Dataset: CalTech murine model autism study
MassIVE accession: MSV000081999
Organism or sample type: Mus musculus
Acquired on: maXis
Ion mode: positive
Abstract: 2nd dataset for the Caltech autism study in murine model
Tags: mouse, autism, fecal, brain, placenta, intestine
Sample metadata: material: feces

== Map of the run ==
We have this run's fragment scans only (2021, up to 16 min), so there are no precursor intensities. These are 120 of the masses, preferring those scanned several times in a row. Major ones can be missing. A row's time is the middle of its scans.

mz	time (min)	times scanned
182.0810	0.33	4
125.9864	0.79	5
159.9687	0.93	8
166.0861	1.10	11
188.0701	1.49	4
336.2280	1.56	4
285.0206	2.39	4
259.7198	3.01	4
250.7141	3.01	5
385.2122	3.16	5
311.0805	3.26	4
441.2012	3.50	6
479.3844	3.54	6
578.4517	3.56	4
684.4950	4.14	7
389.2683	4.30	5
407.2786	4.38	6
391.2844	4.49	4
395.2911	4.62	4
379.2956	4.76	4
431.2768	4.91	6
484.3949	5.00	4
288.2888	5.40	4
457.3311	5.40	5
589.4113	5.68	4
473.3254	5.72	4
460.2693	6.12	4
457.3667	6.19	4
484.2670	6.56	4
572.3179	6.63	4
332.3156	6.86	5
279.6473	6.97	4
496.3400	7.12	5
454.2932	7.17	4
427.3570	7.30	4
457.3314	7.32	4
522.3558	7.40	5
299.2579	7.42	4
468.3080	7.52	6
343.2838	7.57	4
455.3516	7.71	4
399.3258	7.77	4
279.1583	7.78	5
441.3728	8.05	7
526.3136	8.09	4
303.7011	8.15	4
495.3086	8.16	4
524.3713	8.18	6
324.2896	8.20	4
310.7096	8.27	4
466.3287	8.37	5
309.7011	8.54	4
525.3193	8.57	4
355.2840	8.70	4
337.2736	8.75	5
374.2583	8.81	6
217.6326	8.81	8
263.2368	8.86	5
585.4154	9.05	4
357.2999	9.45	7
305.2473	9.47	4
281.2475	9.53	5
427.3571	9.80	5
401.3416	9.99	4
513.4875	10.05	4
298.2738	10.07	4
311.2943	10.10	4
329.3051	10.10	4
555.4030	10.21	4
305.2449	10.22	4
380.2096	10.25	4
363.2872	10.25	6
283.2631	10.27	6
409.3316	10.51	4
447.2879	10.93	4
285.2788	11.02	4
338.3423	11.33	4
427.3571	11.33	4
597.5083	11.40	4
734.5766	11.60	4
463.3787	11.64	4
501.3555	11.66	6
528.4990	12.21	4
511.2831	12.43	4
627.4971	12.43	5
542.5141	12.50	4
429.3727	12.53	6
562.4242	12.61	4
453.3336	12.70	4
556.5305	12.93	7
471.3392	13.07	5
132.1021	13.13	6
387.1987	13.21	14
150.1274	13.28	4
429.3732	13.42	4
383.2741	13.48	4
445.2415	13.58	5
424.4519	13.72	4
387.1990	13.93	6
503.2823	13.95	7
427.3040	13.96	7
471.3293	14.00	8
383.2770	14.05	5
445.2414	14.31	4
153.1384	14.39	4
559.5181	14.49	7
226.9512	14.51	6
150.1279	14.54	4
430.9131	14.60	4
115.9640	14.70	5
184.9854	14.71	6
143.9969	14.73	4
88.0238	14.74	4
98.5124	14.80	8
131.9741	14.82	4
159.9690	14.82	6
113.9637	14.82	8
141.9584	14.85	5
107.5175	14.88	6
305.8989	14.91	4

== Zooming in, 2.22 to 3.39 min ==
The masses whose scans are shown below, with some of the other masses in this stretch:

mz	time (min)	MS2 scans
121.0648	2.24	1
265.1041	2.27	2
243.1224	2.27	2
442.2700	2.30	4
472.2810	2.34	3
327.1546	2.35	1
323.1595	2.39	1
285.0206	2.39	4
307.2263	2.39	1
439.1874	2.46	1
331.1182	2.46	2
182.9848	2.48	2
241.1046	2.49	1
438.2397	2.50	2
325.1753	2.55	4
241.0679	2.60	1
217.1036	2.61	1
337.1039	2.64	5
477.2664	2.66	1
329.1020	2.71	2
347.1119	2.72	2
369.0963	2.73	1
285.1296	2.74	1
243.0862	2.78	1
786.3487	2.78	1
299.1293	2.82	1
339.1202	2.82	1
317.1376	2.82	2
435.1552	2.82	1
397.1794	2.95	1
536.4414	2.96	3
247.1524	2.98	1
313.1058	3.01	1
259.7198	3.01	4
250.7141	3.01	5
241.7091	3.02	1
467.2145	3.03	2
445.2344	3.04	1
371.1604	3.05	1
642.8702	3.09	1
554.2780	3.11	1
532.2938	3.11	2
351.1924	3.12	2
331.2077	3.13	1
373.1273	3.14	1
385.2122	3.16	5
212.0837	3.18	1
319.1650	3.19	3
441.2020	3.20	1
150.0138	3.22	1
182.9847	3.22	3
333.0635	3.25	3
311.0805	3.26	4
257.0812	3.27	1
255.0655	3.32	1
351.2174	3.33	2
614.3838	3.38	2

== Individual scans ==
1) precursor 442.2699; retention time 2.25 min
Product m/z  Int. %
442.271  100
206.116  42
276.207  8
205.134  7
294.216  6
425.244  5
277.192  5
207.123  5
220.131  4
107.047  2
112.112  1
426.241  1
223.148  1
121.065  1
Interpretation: Ion C25H36N3O4+, likely [M+H]+ of C25H35N3O4; structure open. Class: Phenols.
Chance of each structure for C25H35N3O4 [M+H]+: NCCCCN(CCCNC(=O)CCc1ccc(O)cc1)C(=O)CCc1ccc(O)cc1 (in silico) 11% | O=C(CCc1ccc(O)cc1)NCCCCNCCCNC(=O)CCc1ccc(O)cc1 (in silico) 5% | something else 84%
Fragment ions: 205.134 C12H17N2O+ | 206.116 C12H16NO2+ | 220.131 C13H18NO2+ | 276.207 C16H26N3O+ | 277.192 C16H25N2O2+ | 294.216 C16H28N3O2+ | 425.244 C25H33N2O4+ | 442.271 C25H36N3O4+ precursor

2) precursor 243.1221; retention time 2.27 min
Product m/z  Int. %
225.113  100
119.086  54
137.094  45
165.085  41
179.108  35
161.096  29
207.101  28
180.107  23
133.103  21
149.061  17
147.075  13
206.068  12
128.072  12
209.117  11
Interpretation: Composition C12H19O5+; not identified further. This ion alone may not settle the call.

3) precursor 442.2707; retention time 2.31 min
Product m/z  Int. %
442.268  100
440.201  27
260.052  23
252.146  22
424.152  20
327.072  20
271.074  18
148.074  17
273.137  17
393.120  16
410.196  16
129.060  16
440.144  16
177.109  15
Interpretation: Composition C25H36N3O4+; not identified further. A better scan would help confirm this. Some main peaks are unassigned, so the spectrum may be mixed.

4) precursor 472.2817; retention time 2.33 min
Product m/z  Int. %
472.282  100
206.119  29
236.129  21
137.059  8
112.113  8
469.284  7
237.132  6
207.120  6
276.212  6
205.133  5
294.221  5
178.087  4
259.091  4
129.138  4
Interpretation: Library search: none. No formula scored well. Fragments with one fitting formula: 129.138 C7H17N2+, 112.113 C7H14N+.

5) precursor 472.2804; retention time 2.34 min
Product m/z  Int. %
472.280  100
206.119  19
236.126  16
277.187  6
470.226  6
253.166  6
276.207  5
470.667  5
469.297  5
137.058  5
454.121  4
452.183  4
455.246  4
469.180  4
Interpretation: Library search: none. Formula candidates: C24H43NO6P+ 0.09.

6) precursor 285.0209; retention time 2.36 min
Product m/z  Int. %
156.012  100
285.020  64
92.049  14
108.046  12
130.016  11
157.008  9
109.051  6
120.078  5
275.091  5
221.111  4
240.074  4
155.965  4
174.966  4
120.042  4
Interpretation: [M+H]+ of C10H9ClN4O2S, probably Sulfachloropyridazine, Nc1ccc(S(=O)(=O)Nc2ccc(Cl)nn2)cc1. Class: Benzene and substituted derivatives.
Chance of each structure for C10H9ClN4O2S [M+H]+: Sulfachloropyridazine, Nc1ccc(S(=O)(=O)Nc2ccc(Cl)nn2)cc1 84% | Sulfaclozine, Nc1ccc(S(=O)(=O)Nc2cncc(Cl)n2)cc1 4% | something else 12%
Fragment ions: 92.049 C6H6N+ (piece *c1ccc(N)cc1) | 109.051 C4H5N4+ | 130.016 C4H5ClN3+ (piece *Nc1ccc(Cl)nn1) | 156.012 C6H6NO2S+ (piece *S(=O)(=O)c1ccc(N)cc1) | 285.020 C10H10ClN4O2S+ precursor

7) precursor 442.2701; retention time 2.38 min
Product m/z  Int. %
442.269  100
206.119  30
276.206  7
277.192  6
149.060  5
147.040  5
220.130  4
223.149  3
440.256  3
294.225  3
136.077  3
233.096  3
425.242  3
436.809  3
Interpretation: Best ion formula, uncertain: C25H36N3O4+.
Fragment ions: 147.040 C4H7N2O4+ | 149.060 C9H9O2+ | 206.119 C12H16NO2+ | 220.130 C8H18N3O4+ | 223.149 C17H19+ | 233.096 C17H13O+ | 276.206 C16H26N3O+ | 277.192 C16H25N2O2+ | 425.242 C25H33N2O4+ | 442.269 C25H36N3O4+ precursor

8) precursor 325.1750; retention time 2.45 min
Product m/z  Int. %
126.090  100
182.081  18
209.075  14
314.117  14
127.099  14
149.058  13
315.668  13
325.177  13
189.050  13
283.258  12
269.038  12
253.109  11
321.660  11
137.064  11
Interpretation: Best ion formula, uncertain: C16H25N2O5+. The call may need more than this one scan.
Fragment ions: 126.090 C7H12NO+ | 182.081 C9H12NO3+ | 189.050 C6H9N2O5+ | 325.177 C16H25N2O5+ precursor

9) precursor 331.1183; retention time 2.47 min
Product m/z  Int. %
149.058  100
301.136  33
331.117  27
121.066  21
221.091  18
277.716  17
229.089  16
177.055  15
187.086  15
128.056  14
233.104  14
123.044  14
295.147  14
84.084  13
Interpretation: Best ion formula, uncertain: C18H19O6+. Some main peaks are unassigned, so the spectrum may be mixed.

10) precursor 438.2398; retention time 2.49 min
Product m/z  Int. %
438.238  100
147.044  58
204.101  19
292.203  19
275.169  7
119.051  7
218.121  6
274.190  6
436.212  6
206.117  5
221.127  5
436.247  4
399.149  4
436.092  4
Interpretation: [M+H]+ of C25H31N3O4, probably Dicoumaroyl Spermidine, O=C(C=Cc1ccc(O)cc1)NCCCCNCCCNC(=O)C=Cc1ccc(O)cc1.
Chance of each structure for C25H31N3O4 [M+H]+: Dicoumaroyl Spermidine, O=C(C=Cc1ccc(O)cc1)NCCCCNCCCNC(=O)C=Cc1ccc(O)cc1 79% | something else 21%
Fragment ions: 147.044 C9H7O2+ coumaroyl acylium | 204.101 C12H14NO2+ (piece *CCCNC(=O)C=Cc1ccc(O)cc1) | 206.117 C12H16NO2+ (piece *CCCNC(=O)C=Cc1ccc(O)cc1) | 221.127 C12H17N2O2+ (piece *NCCCNC(=O)C=Cc1ccc(O)cc1) | 274.190 C16H24N3O+ | 438.238 C25H32N3O4+ precursor

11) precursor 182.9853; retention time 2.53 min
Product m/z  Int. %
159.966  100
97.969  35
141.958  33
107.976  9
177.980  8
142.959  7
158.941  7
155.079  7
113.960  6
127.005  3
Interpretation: Likely inorganic or metal-containing ion.

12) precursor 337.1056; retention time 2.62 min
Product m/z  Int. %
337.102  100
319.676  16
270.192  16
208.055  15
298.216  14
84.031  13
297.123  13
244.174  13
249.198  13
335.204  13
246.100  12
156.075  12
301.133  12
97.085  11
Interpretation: Best ion formula, uncertain: C18H18NaO5+. This ion alone may not settle the call.

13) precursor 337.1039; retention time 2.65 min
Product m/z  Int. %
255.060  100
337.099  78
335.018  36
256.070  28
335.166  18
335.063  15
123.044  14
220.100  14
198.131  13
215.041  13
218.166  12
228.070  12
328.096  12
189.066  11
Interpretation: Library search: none. No formula scored well.

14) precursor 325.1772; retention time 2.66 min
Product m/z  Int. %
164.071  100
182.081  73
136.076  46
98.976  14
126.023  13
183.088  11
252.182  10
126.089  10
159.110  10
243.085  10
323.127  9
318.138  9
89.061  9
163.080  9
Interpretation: Ion C16H25N2O5+, likely [M+H]+ of C16H24N2O5; structure open. A better scan would help confirm this.
Fragment ions: 89.061 C4H9O2+ | 136.076 C8H10NO+ | 164.071 C9H10NO2+ | 182.081 C9H12NO3+

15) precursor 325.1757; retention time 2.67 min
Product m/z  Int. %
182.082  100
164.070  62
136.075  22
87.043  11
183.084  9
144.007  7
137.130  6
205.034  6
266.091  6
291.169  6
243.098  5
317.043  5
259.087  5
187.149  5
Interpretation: Ion C16H25N2O5+, likely [M+H]+ of C16H24N2O5; structure open. A better scan would help confirm this.
Fragment ions: 87.043 C4H7O2+ | 136.075 C8H10NO+ | 164.070 C9H10NO2+ | 182.082 C9H12NO3+ | 187.149 C14H19+ | 243.098 C10H15N2O5+

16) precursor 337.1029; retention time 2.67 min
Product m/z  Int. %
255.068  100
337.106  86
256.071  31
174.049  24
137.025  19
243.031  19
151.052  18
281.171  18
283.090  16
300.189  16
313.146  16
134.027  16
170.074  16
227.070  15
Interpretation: Best ion formula, uncertain: C18H18NaO5+. This ion alone may not settle the call. Some main peaks are unassigned, so the spectrum may be mixed.

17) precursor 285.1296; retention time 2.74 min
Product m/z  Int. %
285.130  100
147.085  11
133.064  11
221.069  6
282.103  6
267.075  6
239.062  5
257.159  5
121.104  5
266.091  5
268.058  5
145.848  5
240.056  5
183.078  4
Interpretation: Best ion formula, uncertain: C12H22NaO6+. This ion alone may not settle the call.

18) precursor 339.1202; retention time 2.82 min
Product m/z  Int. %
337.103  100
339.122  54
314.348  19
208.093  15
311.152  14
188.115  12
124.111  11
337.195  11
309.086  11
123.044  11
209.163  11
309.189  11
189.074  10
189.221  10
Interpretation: Best ion formula, uncertain: C18H20NaO5+. This ion alone may not settle the call.

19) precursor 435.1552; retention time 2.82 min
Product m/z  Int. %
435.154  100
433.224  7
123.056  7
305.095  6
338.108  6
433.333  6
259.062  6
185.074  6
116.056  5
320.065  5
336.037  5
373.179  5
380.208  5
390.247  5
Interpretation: Ion C19H28N2NaO6S+, likely [M+Na]+ of C19H28N2O6S; structure open. This ion alone may not settle the call.
Fragment ions: 123.056 C6H7N2O+ | 185.074 C8H13N2OS+ | 435.154 C19H28N2NaO6S+ precursor

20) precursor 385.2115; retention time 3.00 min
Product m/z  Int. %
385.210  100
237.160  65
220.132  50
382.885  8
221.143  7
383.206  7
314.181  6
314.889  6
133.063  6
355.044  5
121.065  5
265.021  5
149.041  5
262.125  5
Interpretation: Best ion formula, uncertain: C22H29N2O4+.
Fragment ions: 121.065 C8H9O+ | 133.063 C9H9O+ | 220.132 C13H18NO2+ | 237.160 C13H21N2O2+ | 385.210 C22H29N2O4+ precursor

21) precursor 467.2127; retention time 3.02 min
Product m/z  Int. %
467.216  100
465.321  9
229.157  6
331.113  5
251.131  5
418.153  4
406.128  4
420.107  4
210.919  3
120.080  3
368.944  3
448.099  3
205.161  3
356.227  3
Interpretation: Best ion formula, uncertain: C24H32N2NaO6+. This ion alone may not settle the call.

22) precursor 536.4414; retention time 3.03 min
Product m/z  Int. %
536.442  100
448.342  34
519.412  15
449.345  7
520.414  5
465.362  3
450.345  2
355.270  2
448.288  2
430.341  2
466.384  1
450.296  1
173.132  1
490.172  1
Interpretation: Ion C31H58N3O4+, likely [M+H]+ of C31H57N3O4; structure open.
Chance of each structure for C31H57N3O4 [M+H]+: CC(CCC(=O)NCCCNCCCCN)C1CCC2C3C(O)C(O)C4CC(O)CCC4(C)C3CCC12C (in silico) 13% | Spermidine-CA, CC(CCC(=O)NCCCNCCCCN)C1CCC2C3C(O)CC4CC(O)CCC4(C)C3CC(O)C12C (in silico) 3% | something else 84%
Fragment ions: 448.342 C27H46NO4+ | 519.412 C31H55N2O4+ | 536.442 C31H58N3O4+ precursor

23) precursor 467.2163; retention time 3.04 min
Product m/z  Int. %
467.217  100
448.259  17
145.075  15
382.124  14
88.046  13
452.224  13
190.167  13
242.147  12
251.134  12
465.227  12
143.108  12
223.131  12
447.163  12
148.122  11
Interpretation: Best ion formula, uncertain: C24H32N2NaO6+. This ion alone may not settle the call.

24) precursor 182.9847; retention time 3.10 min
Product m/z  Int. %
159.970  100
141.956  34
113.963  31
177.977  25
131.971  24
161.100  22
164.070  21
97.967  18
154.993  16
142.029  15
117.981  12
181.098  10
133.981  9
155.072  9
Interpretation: Likely inorganic or metal-containing ion.

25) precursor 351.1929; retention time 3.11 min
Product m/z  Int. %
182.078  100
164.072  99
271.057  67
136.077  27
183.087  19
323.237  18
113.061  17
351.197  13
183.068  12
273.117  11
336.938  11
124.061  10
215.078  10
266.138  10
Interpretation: Best ion formula, uncertain: C18H27N2O5+. A better scan would help confirm this. Some main peaks are unassigned, so the spectrum may be mixed.

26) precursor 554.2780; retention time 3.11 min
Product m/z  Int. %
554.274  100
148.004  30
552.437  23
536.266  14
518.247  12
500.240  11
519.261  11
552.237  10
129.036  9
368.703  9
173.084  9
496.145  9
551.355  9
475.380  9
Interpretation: Best ion formula, uncertain: C26H45NNaO8S+. A better scan would help confirm this.

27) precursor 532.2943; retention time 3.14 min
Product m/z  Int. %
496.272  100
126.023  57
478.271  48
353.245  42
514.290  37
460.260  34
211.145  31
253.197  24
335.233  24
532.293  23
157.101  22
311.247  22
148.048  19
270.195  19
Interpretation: Best ion formula, uncertain: C26H46NO8S+.

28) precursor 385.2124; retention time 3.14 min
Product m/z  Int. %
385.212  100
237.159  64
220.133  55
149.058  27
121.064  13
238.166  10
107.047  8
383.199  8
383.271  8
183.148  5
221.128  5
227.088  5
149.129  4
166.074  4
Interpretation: Best ion formula, uncertain: C22H29N2O4+.
Fragment ions: 121.064 C8H9O+ | 149.058 C9H9O2+ | 149.129 C6H17N2O2+ | 183.148 C10H19N2O+ | 220.133 C13H18NO2+ | 221.128 C12H17N2O2+ | 237.159 C13H21N2O2+ | 385.212 C22H29N2O4+ precursor

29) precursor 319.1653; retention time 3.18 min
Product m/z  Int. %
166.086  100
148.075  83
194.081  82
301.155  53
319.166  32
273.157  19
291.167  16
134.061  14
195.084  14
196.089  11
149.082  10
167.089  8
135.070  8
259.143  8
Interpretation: Ion C17H23N2O4+, likely [M+H]+ of C17H22N2O4; structure open.
Fragment ions: 148.075 C9H10NO+ | 166.086 C9H12NO2+ | 194.081 C10H12NO3+ | 259.143 C15H19N2O2+ | 301.155 C17H21N2O3+ | 319.166 C17H23N2O4+ precursor

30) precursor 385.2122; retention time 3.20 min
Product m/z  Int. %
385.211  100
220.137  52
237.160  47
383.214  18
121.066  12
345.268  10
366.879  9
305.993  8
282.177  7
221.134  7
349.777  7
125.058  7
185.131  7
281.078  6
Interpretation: Best ion formula, uncertain: C22H29N2O4+.

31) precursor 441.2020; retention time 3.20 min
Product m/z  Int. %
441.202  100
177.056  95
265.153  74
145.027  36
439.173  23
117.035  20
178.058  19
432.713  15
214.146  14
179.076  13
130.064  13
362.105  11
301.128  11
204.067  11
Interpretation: Likely Diferuloyl putrescine, COc1cc(C=CC(=O)NCCCCNC(=O)C=Cc2ccc(O)c(OC)c2)ccc1O or a close isomer (C24H28N2O6, [M+H]+). Class: Cinnamic acids and derivatives.
Chance of each structure for C24H28N2O6 [M+H]+: Diferuloyl putrescine, COc1cc(C=CC(=O)NCCCCNC(=O)C=Cc2ccc(O)c(OC)c2)ccc1O 44% | COc1cc(C=CC(=O)N(CCCCN)C(=O)C=Cc2ccc(O)c(OC)c2)ccc1O 16% | something else 40%
Fragment ions: 117.035 C8H5O+ | 130.064 C9H8N+ | 145.027 C9H5O2+ | 177.056 C10H9O3+ | 265.153 C14H21N2O3+ | 441.202 C24H29N2O6+ precursor

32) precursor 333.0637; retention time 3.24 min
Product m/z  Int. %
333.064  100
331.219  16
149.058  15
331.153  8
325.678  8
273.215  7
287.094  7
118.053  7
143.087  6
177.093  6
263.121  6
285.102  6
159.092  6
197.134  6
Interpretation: Best ion formula, uncertain: C12H14N4NaO4S+. This ion alone may not settle the call.

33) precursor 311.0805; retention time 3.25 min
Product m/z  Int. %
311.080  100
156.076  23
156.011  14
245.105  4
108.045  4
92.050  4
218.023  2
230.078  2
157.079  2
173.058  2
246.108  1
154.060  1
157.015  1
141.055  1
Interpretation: [M+H]+ of C12H14N4O4S, probably Sulfadimethoxine, COc1cc(NS(=O)(=O)c2ccc(N)cc2)nc(OC)n1. Class: Benzene and substituted derivatives.
Chance of each structure for C12H14N4O4S [M+H]+: Sulfadimethoxine, COc1cc(NS(=O)(=O)c2ccc(N)cc2)nc(OC)n1 78% | sulphamoprine, COc1cc(OC)nc(NS(=O)(=O)c2ccc(N)cc2)n1 9% | Sulfadoxine, COc1ncnc(NS(=O)(=O)c2ccc(N)cc2)c1OC 5% | something else 8%
Fragment ions: 92.050 C6H6N+ (piece *c1ccc(N)cc1) | 108.045 C6H6NO+ | 141.055 C7H9O3+ | 154.060 C6H8N3O2+ (piece *Nc1cc(OC)nc(OC)n1) | 156.011 C6H6NO2S+ (piece *S(=O)(=O)c1ccc(N)cc1) | 156.076 C6H10N3O2+ (piece *Nc1cc(OC)nc(OC)n1) | 218.023 C6H8N3O4S+ (piece *S(=O)(=O)Nc1cc(OC)nc(OC)n1) | 311.080 C12H15N4O4S+ precursor

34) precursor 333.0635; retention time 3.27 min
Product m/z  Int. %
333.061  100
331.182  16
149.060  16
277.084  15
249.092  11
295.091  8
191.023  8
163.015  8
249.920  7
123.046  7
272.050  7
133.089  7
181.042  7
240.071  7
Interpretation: Appears at about the same time as scan 33, and the two masses fit one molecule, C12H14N4O4S, as [M+H]+ there and [M+Na]+ here. That would make the ion C12H14N4NaO4S+.

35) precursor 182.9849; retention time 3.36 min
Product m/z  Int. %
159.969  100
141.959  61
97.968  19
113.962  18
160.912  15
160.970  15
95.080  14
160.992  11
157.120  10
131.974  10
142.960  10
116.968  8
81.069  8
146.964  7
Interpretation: Likely inorganic or metal-containing ion.

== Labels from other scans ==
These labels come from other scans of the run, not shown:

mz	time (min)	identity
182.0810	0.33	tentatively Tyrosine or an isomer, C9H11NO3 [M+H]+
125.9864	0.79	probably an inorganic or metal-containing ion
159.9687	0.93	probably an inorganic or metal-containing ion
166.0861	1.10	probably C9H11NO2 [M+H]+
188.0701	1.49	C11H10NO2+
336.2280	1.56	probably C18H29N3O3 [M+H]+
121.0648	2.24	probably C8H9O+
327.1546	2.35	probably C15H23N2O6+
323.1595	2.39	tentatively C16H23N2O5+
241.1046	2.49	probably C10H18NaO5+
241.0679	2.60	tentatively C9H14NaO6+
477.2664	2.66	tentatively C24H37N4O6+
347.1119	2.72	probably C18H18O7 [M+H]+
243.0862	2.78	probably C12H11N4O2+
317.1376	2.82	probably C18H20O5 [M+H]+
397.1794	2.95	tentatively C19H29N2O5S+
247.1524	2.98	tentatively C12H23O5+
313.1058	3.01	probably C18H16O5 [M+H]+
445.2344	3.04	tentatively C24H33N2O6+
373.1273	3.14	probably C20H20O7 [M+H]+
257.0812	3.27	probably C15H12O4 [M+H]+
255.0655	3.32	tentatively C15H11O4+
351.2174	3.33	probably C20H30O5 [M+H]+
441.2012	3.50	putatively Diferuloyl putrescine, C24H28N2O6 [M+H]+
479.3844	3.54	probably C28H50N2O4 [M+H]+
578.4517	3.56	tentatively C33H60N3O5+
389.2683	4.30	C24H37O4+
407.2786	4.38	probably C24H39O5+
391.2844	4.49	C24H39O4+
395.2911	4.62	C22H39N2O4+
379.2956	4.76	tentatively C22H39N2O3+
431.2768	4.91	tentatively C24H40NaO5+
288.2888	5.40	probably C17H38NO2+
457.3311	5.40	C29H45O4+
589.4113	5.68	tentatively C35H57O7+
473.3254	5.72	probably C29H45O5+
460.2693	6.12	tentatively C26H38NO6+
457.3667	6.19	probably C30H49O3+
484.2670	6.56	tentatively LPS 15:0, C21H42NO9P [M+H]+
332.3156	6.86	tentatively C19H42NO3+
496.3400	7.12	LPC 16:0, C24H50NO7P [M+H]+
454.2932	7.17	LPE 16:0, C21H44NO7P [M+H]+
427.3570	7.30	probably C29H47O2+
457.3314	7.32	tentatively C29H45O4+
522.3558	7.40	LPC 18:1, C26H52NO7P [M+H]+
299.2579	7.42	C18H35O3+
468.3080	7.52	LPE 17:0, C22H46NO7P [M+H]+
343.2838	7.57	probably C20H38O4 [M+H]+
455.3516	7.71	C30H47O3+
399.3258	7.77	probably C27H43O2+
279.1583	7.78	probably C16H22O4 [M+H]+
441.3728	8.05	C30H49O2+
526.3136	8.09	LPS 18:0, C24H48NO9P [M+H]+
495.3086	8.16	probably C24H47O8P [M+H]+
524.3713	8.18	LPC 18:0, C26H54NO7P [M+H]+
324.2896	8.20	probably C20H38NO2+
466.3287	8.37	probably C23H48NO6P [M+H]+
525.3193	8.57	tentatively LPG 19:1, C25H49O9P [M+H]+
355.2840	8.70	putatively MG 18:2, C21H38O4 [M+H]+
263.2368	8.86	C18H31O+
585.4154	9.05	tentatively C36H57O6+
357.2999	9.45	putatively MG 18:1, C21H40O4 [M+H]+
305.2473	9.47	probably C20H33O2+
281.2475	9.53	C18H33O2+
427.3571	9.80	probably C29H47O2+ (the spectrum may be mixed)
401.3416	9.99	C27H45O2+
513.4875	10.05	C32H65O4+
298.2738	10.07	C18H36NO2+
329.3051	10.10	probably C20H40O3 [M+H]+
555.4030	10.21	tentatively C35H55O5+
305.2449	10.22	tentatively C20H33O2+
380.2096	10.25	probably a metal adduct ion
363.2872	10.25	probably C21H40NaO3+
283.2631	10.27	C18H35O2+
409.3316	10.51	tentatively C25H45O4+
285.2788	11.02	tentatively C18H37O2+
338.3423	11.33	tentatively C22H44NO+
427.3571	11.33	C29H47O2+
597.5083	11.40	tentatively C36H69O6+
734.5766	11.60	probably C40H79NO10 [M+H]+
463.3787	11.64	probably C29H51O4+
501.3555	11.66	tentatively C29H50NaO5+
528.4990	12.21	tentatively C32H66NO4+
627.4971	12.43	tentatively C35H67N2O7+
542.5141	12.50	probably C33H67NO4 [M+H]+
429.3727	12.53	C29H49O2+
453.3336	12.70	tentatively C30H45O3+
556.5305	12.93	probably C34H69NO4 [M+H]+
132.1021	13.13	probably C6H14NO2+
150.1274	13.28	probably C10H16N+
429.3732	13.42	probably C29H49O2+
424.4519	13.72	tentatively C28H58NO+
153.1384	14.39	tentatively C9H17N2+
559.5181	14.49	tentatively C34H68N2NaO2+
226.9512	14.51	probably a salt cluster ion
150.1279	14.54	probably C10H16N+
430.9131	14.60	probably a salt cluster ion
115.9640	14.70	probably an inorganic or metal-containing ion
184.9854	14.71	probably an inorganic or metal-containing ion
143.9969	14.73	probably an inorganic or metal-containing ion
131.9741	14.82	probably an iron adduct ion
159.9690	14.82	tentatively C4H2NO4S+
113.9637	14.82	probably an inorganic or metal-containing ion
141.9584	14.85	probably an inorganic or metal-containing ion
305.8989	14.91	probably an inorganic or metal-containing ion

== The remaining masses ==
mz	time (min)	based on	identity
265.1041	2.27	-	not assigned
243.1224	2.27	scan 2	probably C12H19O5+
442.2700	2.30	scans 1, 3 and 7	probably C25H35N3O4 [M+H]+
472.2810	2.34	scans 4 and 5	not assigned
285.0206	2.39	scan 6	likely Sulfachloropyridazine, C10H9ClN4O2S [M+H]+, often an added standard
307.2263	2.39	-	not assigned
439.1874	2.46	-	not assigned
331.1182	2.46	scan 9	tentatively C18H19O6+ (the spectrum may be mixed)
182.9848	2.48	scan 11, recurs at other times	probably an inorganic or metal-containing ion (perhaps background, or a peak's tail)
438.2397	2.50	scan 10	likely Dicoumaroyl Spermidine, C25H31N3O4 [M+H]+
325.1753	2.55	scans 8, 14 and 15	probably C16H24N2O5 [M+H]+
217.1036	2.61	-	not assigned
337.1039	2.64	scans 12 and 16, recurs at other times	tentatively C18H18NaO5+ (perhaps background, or a peak's tail)
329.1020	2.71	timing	probably [M+H-H2O]+ of the molecule that gives 347.1119 (C18H18O7)
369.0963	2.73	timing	probably [M+Na]+ of the molecule that gives 347.1119 (C18H18O7)
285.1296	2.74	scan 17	tentatively C12H22NaO6+
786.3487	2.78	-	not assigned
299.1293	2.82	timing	probably [M+H-H2O]+ of the molecule that gives 317.1376 (C18H20O5)
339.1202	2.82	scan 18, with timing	probably [M+Na]+ of the molecule that gives 317.1376 (C18H20O5)
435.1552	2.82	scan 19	probably C19H28N2O6S [M+Na]+
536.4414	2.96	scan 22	probably C31H57N3O4 [M+H]+
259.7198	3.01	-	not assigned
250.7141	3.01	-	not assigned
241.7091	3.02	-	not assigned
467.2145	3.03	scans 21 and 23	tentatively C24H32N2NaO6+
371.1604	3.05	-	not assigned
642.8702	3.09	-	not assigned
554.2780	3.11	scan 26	tentatively C26H45NNaO8S+
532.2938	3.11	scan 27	tentatively C26H46NO8S+
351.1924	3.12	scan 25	tentatively C18H27N2O5+ (the spectrum may be mixed)
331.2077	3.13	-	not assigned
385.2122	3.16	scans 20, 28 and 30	tentatively C22H29N2O4+
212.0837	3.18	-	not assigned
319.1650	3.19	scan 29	probably C17H22N2O4 [M+H]+
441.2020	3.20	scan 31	likely Diferuloyl putrescine or an isomer, C24H28N2O6 [M+H]+
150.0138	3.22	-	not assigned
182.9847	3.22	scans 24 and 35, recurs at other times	probably an inorganic or metal-containing ion (perhaps background, or a peak's tail)
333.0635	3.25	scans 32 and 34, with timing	probably [M+Na]+ of the molecule that gives 311.0805 (likely Sulfadimethoxine), often an added standard
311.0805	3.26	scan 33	likely Sulfadimethoxine, C12H14N4O4S [M+H]+, often an added standard
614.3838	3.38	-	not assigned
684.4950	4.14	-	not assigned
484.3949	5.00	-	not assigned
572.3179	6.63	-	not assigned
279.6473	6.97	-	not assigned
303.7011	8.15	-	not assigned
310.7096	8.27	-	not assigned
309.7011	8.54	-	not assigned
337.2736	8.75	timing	probably [M+H-H2O]+ of the molecule that gives 355.2840 (putatively MG 18:2)
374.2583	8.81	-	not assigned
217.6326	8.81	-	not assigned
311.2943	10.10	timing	probably [M+H-H2O]+ of the molecule that gives 329.3051 (C20H40O3)
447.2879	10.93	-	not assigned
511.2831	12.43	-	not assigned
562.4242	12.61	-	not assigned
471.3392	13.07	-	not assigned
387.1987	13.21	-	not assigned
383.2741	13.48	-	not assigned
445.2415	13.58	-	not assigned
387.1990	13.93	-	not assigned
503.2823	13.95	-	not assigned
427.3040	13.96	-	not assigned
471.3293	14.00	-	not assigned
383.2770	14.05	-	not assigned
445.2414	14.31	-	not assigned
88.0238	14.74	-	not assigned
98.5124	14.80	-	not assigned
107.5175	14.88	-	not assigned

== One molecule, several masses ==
- At 2.72 min, 3 masses probably come from one molecule, C18H18O7: 347.1119 [M+H]+, 369.0963 [M+Na]+ and 329.1020 [M+H-H2O]+.
- At 2.82 min, 3 masses probably come from one molecule, C18H20O5: 317.1376 [M+H]+, 339.1202 [M+Na]+ and 299.1293 [M+H-H2O]+.
- At 3.26 min, 2 masses probably come from one molecule, likely Sulfadimethoxine (C12H14N4O4S), often an added standard: 311.0805 [M+H]+ and 333.0635 [M+Na]+.
- At 8.70 min, 2 masses probably come from one molecule, putatively MG 18:2 (C21H38O4): 355.2840 [M+H]+ and 337.2736 [M+H-H2O]+.
- At 10.10 min, 2 masses probably come from one molecule, C20H40O3: 329.3051 [M+H]+ and 311.2943 [M+H-H2O]+.